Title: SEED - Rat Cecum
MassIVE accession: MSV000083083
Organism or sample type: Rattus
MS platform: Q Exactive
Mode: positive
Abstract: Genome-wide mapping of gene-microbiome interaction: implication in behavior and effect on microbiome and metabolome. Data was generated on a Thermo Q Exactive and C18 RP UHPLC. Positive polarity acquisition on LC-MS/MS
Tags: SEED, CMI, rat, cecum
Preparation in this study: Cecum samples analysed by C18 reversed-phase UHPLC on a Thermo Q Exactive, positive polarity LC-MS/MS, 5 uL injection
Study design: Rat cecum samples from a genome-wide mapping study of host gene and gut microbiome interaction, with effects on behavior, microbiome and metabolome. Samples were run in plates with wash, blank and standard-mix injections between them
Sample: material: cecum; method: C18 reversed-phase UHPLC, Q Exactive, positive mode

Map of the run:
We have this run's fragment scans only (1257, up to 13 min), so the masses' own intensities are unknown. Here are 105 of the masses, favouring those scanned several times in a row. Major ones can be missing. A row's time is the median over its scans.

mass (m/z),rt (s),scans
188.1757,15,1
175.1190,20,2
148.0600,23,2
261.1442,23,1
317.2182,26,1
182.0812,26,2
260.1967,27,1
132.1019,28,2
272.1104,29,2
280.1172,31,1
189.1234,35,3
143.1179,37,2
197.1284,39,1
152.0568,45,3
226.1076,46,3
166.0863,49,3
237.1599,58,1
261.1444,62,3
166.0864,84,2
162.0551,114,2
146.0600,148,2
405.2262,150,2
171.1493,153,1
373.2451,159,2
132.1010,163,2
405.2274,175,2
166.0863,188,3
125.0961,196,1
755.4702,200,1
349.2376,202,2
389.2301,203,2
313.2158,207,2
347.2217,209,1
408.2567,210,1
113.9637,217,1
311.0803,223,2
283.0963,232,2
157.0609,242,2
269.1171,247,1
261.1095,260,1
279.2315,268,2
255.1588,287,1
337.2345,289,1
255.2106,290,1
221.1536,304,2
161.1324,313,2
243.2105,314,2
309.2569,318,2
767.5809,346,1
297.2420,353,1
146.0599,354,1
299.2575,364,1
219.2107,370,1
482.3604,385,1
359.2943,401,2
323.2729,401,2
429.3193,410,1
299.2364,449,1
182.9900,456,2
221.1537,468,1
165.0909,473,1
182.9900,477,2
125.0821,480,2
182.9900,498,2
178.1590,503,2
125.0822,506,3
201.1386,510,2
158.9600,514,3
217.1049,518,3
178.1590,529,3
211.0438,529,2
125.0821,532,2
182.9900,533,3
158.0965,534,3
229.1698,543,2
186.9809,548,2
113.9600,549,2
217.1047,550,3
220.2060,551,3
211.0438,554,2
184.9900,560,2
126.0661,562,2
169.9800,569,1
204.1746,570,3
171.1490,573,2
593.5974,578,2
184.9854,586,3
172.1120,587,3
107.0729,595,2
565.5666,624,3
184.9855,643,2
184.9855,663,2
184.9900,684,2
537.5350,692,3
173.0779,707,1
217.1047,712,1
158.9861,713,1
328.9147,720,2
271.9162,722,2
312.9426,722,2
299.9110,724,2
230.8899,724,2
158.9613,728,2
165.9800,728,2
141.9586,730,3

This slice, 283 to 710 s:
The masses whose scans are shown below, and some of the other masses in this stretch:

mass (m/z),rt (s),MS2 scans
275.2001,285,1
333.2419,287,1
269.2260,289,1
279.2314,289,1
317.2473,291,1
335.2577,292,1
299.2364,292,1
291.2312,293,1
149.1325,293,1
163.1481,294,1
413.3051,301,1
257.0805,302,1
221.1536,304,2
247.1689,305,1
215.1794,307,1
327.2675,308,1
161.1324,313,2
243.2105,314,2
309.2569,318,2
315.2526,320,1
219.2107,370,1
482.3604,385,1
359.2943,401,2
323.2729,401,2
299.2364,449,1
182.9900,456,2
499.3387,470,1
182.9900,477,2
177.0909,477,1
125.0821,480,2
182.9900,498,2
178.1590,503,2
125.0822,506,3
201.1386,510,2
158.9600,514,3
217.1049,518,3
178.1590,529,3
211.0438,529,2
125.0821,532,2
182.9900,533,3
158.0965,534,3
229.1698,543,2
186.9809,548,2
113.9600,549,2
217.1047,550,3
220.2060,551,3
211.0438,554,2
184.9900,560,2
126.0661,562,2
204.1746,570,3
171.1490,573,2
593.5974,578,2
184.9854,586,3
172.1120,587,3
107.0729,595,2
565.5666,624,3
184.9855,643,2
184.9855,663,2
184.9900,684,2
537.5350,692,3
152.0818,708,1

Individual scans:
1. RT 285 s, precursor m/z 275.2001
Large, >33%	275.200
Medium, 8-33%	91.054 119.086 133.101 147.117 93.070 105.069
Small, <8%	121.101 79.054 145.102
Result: The ion is C18H27O2+.
Fragment ions: m/z 79.054 C6H7+; m/z 91.054 C7H7+; m/z 93.070 C7H9+; m/z 105.069 C8H9+; m/z 119.086 C9H11+; m/z 121.101 C9H13+; m/z 133.101 C10H13+; m/z 145.102 C11H13+; m/z 147.117 C11H15+; m/z 275.200 C18H27O2+ precursor

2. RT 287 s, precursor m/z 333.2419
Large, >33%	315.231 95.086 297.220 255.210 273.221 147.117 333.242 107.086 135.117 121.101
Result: C21H33O3+; most likely C21H32O3 as [M+H]+. No structure assigned.
Fragment ions: m/z 95.086 C7H11+; m/z 107.086 C8H11+; m/z 121.101 C9H13+; m/z 135.117 C10H15+; m/z 147.117 C11H15+; m/z 255.210 C19H27+ (C2H6O3 lost); m/z 273.221 C19H29O+ (C2H4O2 lost); m/z 297.220 C21H29O+ (2 H2O lost); m/z 315.231 C21H31O2+ (H2O lost); m/z 333.242 C21H33O3+ precursor
Candidates for C21H32O3 [M+H]+, with the chance of each: Alfaxalone, CC(=O)C1CCC2C3CCC4CC(O)CCC4(C)C3C(=O)CC12C 24%; CC(=O)C1CCC2C3CCC4CCC(O)CC4(C)C3C(=O)CC12C 6%; CC(=O)C1CCC2C3CCC4CCCC(O)C4(C)C3C(=O)CC12C 5%; CC(=O)C1CCC2C3CCC4CC(O)C(=O)CC4(C)C3CCC12C 5%; CC(=O)C1CCC2(C)C(CCC3C4CCC(=O)OC4(C)CCC32)C1 (in silico) 3%; something else 57%

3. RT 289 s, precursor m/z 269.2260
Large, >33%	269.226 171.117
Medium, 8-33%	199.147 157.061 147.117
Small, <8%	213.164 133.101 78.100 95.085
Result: The ion is C20H29+.
Fragment ions: m/z 95.085 C7H11+; m/z 133.101 C10H13+; m/z 147.117 C11H15+; m/z 171.117 C13H15+ (C7H14 lost); m/z 199.147 C15H19+ (C5H10 lost); m/z 213.164 C16H21+ (C4H8 lost); m/z 269.226 C20H29+ precursor

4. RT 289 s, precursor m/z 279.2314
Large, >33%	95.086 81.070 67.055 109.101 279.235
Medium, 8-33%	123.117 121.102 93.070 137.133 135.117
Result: The ion is C18H31O2+.
Fragment ions: m/z 67.055 C5H7+; m/z 81.070 C6H9+; m/z 93.070 C7H9+; m/z 95.086 C7H11+; m/z 109.101 C8H13+; m/z 121.102 C9H13+; m/z 123.117 C9H15+; m/z 135.117 C10H15+; m/z 137.133 C10H17+

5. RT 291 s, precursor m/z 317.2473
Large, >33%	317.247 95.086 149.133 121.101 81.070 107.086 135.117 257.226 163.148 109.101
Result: Level 3: related to the [M+H-H2O]+ ion of Lithocholic acid, CC(CCC(=O)O)C1CCC2C3CCC4CC(O)CCC4(C)C3CCC12C, with -C3H6 (-42.0470 Da). That gives C21H33O2+. Treat the relationship as a lead only.
Fragment ions: m/z 81.070 C6H9+; m/z 95.086 C7H11+; m/z 107.086 C8H11+; m/z 109.101 C8H13+; m/z 121.101 C9H13+; m/z 135.117 C10H15+; m/z 149.133 C11H17+; m/z 163.148 C12H19+; m/z 317.247 C21H33O2+ precursor

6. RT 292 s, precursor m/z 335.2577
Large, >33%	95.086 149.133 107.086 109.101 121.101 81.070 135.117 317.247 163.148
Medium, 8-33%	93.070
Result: The ion is C21H35O3+.
Fragment ions: m/z 81.070 C6H9+; m/z 93.070 C7H9+; m/z 95.086 C7H11+; m/z 107.086 C8H11+; m/z 109.101 C8H13+; m/z 121.101 C9H13+; m/z 135.117 C10H15+; m/z 149.133 C11H17+; m/z 163.148 C12H19+; m/z 317.247 C21H33O2+ (H2O lost)

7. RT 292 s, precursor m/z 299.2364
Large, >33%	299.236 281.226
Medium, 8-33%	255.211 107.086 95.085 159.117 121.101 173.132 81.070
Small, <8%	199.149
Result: The ion is C21H31O+. Class: Steroids and steroid derivatives.
Fragment ions: m/z 81.070 C6H9+; m/z 95.085 C7H11+; m/z 107.086 C8H11+; m/z 121.101 C9H13+; m/z 159.117 C12H15+; m/z 173.132 C13H17+; m/z 199.149 C15H19+; m/z 255.211 C19H27+ (C2H4O lost); m/z 281.226 C21H29+ (H2O lost); m/z 299.236 C21H31O+ precursor

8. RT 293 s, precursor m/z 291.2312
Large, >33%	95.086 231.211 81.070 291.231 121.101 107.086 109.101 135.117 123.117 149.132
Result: The ion is C19H31O2+.
Fragment ions: m/z 81.070 C6H9+; m/z 95.086 C7H11+; m/z 107.086 C8H11+; m/z 109.101 C8H13+; m/z 121.101 C9H13+; m/z 123.117 C9H15+; m/z 135.117 C10H15+; m/z 149.132 C11H17+; m/z 231.211 C17H27+ (C2H4O2 lost); m/z 291.231 C19H31O2+ precursor
Candidates, with the chance of each: CC12CCC3C(CCC4CCCCC43C)C1CC(=O)OC2 as [M+H]+ 24%; CC1(O)CCC2C(CCC3CCCCC32C)C1CCC(=O)O as [M+H-H2O]+ 3%; something else 73%

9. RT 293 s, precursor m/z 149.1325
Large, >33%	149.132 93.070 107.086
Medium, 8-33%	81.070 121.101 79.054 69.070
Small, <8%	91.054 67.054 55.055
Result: The ion is C11H17+.
Fragment ions: m/z 55.055 C4H7+ (C7H10 lost); m/z 67.054 C5H7+ (C6H10 lost); m/z 69.070 C5H9+ (C6H8 lost); m/z 79.054 C6H7+ (C5H10 lost); m/z 81.070 C6H9+ (C5H8 lost); m/z 91.054 C7H7+ (C4H10 lost); m/z 93.070 C7H9+ (C4H8 lost); m/z 107.086 C8H11+ (C3H6 lost); m/z 121.101 C9H13+ (C2H4 lost); m/z 149.132 C11H17+ precursor

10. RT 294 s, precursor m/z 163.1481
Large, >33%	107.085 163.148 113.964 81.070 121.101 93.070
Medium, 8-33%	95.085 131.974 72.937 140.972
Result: The ion is C12H19+.
Fragment ions: m/z 81.070 C6H9+ (C6H10 lost); m/z 93.070 C7H9+ (C5H10 lost); m/z 95.085 C7H11+ (C5H8 lost); m/z 107.085 C8H11+ (C4H8 lost); m/z 121.101 C9H13+ (C3H6 lost); m/z 163.148 C12H19+ precursor

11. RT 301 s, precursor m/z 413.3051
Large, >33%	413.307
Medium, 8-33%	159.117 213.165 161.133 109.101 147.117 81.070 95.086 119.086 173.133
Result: The ion is C27H41O3+.
Fragment ions: m/z 81.070 C6H9+; m/z 95.086 C7H11+; m/z 109.101 C8H13+; m/z 119.086 C9H11+; m/z 147.117 C11H15+; m/z 159.117 C12H15+; m/z 161.133 C12H17+; m/z 173.133 C13H17+; m/z 413.307 C27H41O3+ precursor
Candidates, with the chance of each: CC(CC(=O)OCC=CCO)C1CCC2C3C(O)CC4CC(O)CCC4(C)C3CCC12C as [M+H-2H2O]+ 11%; CC(CCC(=O)OCCCO)C1CCC2C3C(O)CC4CC(=O)CCC4(C)C3CCC12C as [M+H-2H2O]+ 8%; C#CCOC(=O)CCC(C)C1CCC2C3CC=C4CC(O)CCC4(C)C3CCC12C as [M+H]+ 7%; something else 74%

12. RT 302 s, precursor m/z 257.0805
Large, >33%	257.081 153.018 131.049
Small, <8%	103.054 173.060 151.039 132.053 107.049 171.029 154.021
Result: Level 2: Pinocembrin | C15H12O4 | [M+H]+ | O=C1CC(c2ccccc2)Oc2cc(O)cc(O)c21.
Fragment ions: m/z 103.054 C8H7+; m/z 107.049 C7H7O+; m/z 131.049 C9H7O+; m/z 151.039 C8H7O3+; m/z 153.018 C7H5O4+; m/z 173.060 C11H9O2+ (C4H4O2 lost); m/z 257.081 C15H13O4+ precursor

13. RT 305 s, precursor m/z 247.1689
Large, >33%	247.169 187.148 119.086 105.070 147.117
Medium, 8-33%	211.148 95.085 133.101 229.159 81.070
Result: The ion is C16H23O2+.
Fragment ions: m/z 81.070 C6H9+; m/z 95.085 C7H11+; m/z 105.070 C8H9+; m/z 119.086 C9H11+; m/z 133.101 C10H13+; m/z 147.117 C11H15+; m/z 187.148 C14H19+ (C2H4O2 lost); m/z 211.148 C16H19+ (2 H2O lost); m/z 229.159 C16H21O+ (H2O lost); m/z 247.169 C16H23O2+ precursor

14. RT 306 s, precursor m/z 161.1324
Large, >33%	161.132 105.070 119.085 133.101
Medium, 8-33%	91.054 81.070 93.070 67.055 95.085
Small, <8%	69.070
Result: The ion is C12H17+.
Fragment ions: m/z 67.055 C5H7+ (C7H10 lost); m/z 69.070 C5H9+ (C7H8 lost); m/z 81.070 C6H9+ (C6H8 lost); m/z 91.054 C7H7+ (C5H10 lost); m/z 93.070 C7H9+ (C5H8 lost); m/z 95.085 C7H11+ (C5H6 lost); m/z 105.070 C8H9+ (C4H8 lost); m/z 119.085 C9H11+ (C3H6 lost); m/z 133.101 C10H13+ (C2H4 lost); m/z 161.132 C12H17+ precursor

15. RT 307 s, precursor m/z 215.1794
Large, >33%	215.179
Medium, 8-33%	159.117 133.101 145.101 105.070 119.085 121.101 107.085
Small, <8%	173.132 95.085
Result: The ion is C16H23+.
Fragment ions: m/z 95.085 C7H11+; m/z 105.070 C8H9+; m/z 107.085 C8H11+; m/z 119.085 C9H11+ (C7H12 lost); m/z 121.101 C9H13+ (C7H10 lost); m/z 133.101 C10H13+ (C6H10 lost); m/z 145.101 C11H13+ (C5H10 lost); m/z 159.117 C12H15+ (C4H8 lost); m/z 173.132 C13H17+ (C3H6 lost); m/z 215.179 C16H23+ precursor

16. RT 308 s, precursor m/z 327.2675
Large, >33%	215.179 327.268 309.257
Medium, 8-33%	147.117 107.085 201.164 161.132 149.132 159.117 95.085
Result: The ion is C23H35O+.
Fragment ions: m/z 95.085 C7H11+; m/z 107.085 C8H11+; m/z 147.117 C11H15+; m/z 149.132 C11H17+; m/z 159.117 C12H15+; m/z 161.132 C12H17+; m/z 201.164 C15H21+; m/z 215.179 C16H23+; m/z 309.257 C23H33+ (H2O lost); m/z 327.268 C23H35O+ precursor

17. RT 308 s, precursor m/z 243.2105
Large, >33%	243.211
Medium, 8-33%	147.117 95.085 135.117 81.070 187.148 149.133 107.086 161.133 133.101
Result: The ion is C18H27+.
Fragment ions: m/z 81.070 C6H9+; m/z 95.085 C7H11+; m/z 107.086 C8H11+; m/z 133.101 C10H13+; m/z 135.117 C10H15+; m/z 147.117 C11H15+ (C7H12 lost); m/z 149.133 C11H17+ (C7H10 lost); m/z 161.133 C12H17+ (C6H10 lost); m/z 187.148 C14H19+ (C4H8 lost); m/z 243.211 C18H27+ precursor

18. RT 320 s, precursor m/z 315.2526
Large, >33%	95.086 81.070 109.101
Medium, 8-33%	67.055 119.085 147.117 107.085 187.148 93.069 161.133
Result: The ion is C18H35O4+.
Fragment ions: m/z 67.055 C5H7+; m/z 81.070 C6H9+; m/z 93.069 C7H9+; m/z 95.086 C7H11+; m/z 107.085 C8H11+; m/z 109.101 C8H13+; m/z 119.085 C9H11+; m/z 147.117 C11H15+; m/z 161.133 C12H17+

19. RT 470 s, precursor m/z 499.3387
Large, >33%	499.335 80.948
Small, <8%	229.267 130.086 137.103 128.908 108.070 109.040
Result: Small ions: 130.086 C6H12NO2+, 109.040 C5H5N2O+. Formula: undetermined. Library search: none.

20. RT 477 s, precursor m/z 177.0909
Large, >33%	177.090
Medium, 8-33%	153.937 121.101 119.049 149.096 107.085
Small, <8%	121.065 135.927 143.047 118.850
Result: The ion is C11H13O2+.
Fragment ions: m/z 107.085 C8H11+ (C3H2O2 lost); m/z 119.049 C8H7O+ (C3H6O lost); m/z 121.065 C8H9O+ (C3H4O lost); m/z 121.101 C9H13+ (C2O2 lost); m/z 149.096 C10H13O+ (CO lost); m/z 177.090 C11H13O2+ precursor
Candidates for C11H12O2 [M+H]+, with the chance of each: 3-(4-methoxyphenyl)-2-methylprop-2-enal, COc1ccc(C=C(C)C=O)cc1 14%; something else 86%

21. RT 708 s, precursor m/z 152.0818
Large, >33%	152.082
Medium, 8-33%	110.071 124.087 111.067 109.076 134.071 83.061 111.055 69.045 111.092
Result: The ion is C7H10N3O+. This scan alone may not settle the call.
Fragment ions: m/z 69.045 C3H5N2+ (C4H5NO lost); m/z 83.061 C4H7N2+ (C3H3NO lost); m/z 109.076 C6H9N2+ (HNCO lost); m/z 110.071 C5H8N3+ (C2H2O lost); m/z 111.055 C5H7N2O+ (C2H3N lost); m/z 124.087 C6H10N3+ (CO lost); m/z 134.071 C7H8N3+ (H2O lost); m/z 152.082 C7H10N3O+ precursor

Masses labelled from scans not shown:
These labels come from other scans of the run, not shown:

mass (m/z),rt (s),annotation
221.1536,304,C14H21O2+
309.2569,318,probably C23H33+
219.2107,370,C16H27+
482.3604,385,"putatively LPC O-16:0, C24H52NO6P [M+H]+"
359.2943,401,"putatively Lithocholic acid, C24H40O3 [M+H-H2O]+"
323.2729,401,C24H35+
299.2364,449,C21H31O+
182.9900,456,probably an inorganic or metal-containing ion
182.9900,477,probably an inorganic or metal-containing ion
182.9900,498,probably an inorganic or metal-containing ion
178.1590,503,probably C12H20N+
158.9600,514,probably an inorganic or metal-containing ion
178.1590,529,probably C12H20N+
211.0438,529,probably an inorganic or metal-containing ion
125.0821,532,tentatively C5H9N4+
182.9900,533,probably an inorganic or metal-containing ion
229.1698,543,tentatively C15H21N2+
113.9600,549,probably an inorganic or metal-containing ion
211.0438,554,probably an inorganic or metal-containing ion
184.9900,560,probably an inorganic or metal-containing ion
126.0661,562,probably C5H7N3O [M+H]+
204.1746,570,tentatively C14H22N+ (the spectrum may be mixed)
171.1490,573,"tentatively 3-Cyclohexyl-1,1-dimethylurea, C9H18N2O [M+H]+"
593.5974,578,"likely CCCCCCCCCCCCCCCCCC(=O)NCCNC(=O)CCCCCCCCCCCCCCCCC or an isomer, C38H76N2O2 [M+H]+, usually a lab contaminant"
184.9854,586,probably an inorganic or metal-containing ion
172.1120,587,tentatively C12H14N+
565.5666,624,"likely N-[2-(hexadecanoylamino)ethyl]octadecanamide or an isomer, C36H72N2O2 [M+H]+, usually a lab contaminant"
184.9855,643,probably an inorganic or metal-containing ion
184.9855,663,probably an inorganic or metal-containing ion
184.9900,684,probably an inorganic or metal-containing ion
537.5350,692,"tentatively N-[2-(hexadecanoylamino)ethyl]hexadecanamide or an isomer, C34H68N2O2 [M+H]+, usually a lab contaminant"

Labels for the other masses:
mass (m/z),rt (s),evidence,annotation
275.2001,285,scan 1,C18H27O2+
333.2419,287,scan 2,probably C21H32O3 [M+H]+
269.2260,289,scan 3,C20H29+
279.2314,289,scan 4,C18H31O2+
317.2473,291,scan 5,C21H33O2+
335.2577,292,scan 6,C21H35O3+
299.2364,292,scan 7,C21H31O+
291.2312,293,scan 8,C19H31O2+
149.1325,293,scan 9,C11H17+
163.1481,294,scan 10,C12H19+
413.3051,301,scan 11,C27H41O3+
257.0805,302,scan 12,"putatively Pinocembrin, C15H12O4 [M+H]+"
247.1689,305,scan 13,C16H23O2+
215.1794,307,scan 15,C16H23+
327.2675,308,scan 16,C23H35O+
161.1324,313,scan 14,C12H17+
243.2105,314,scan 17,C18H27+
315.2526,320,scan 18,C18H35O4+
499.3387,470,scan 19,not assigned
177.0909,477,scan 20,C11H13O2+
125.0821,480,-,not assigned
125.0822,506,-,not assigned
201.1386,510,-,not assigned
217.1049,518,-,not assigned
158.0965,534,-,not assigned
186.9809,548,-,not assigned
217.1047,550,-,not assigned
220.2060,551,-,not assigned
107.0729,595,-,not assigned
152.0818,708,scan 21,probably C7H10N3O+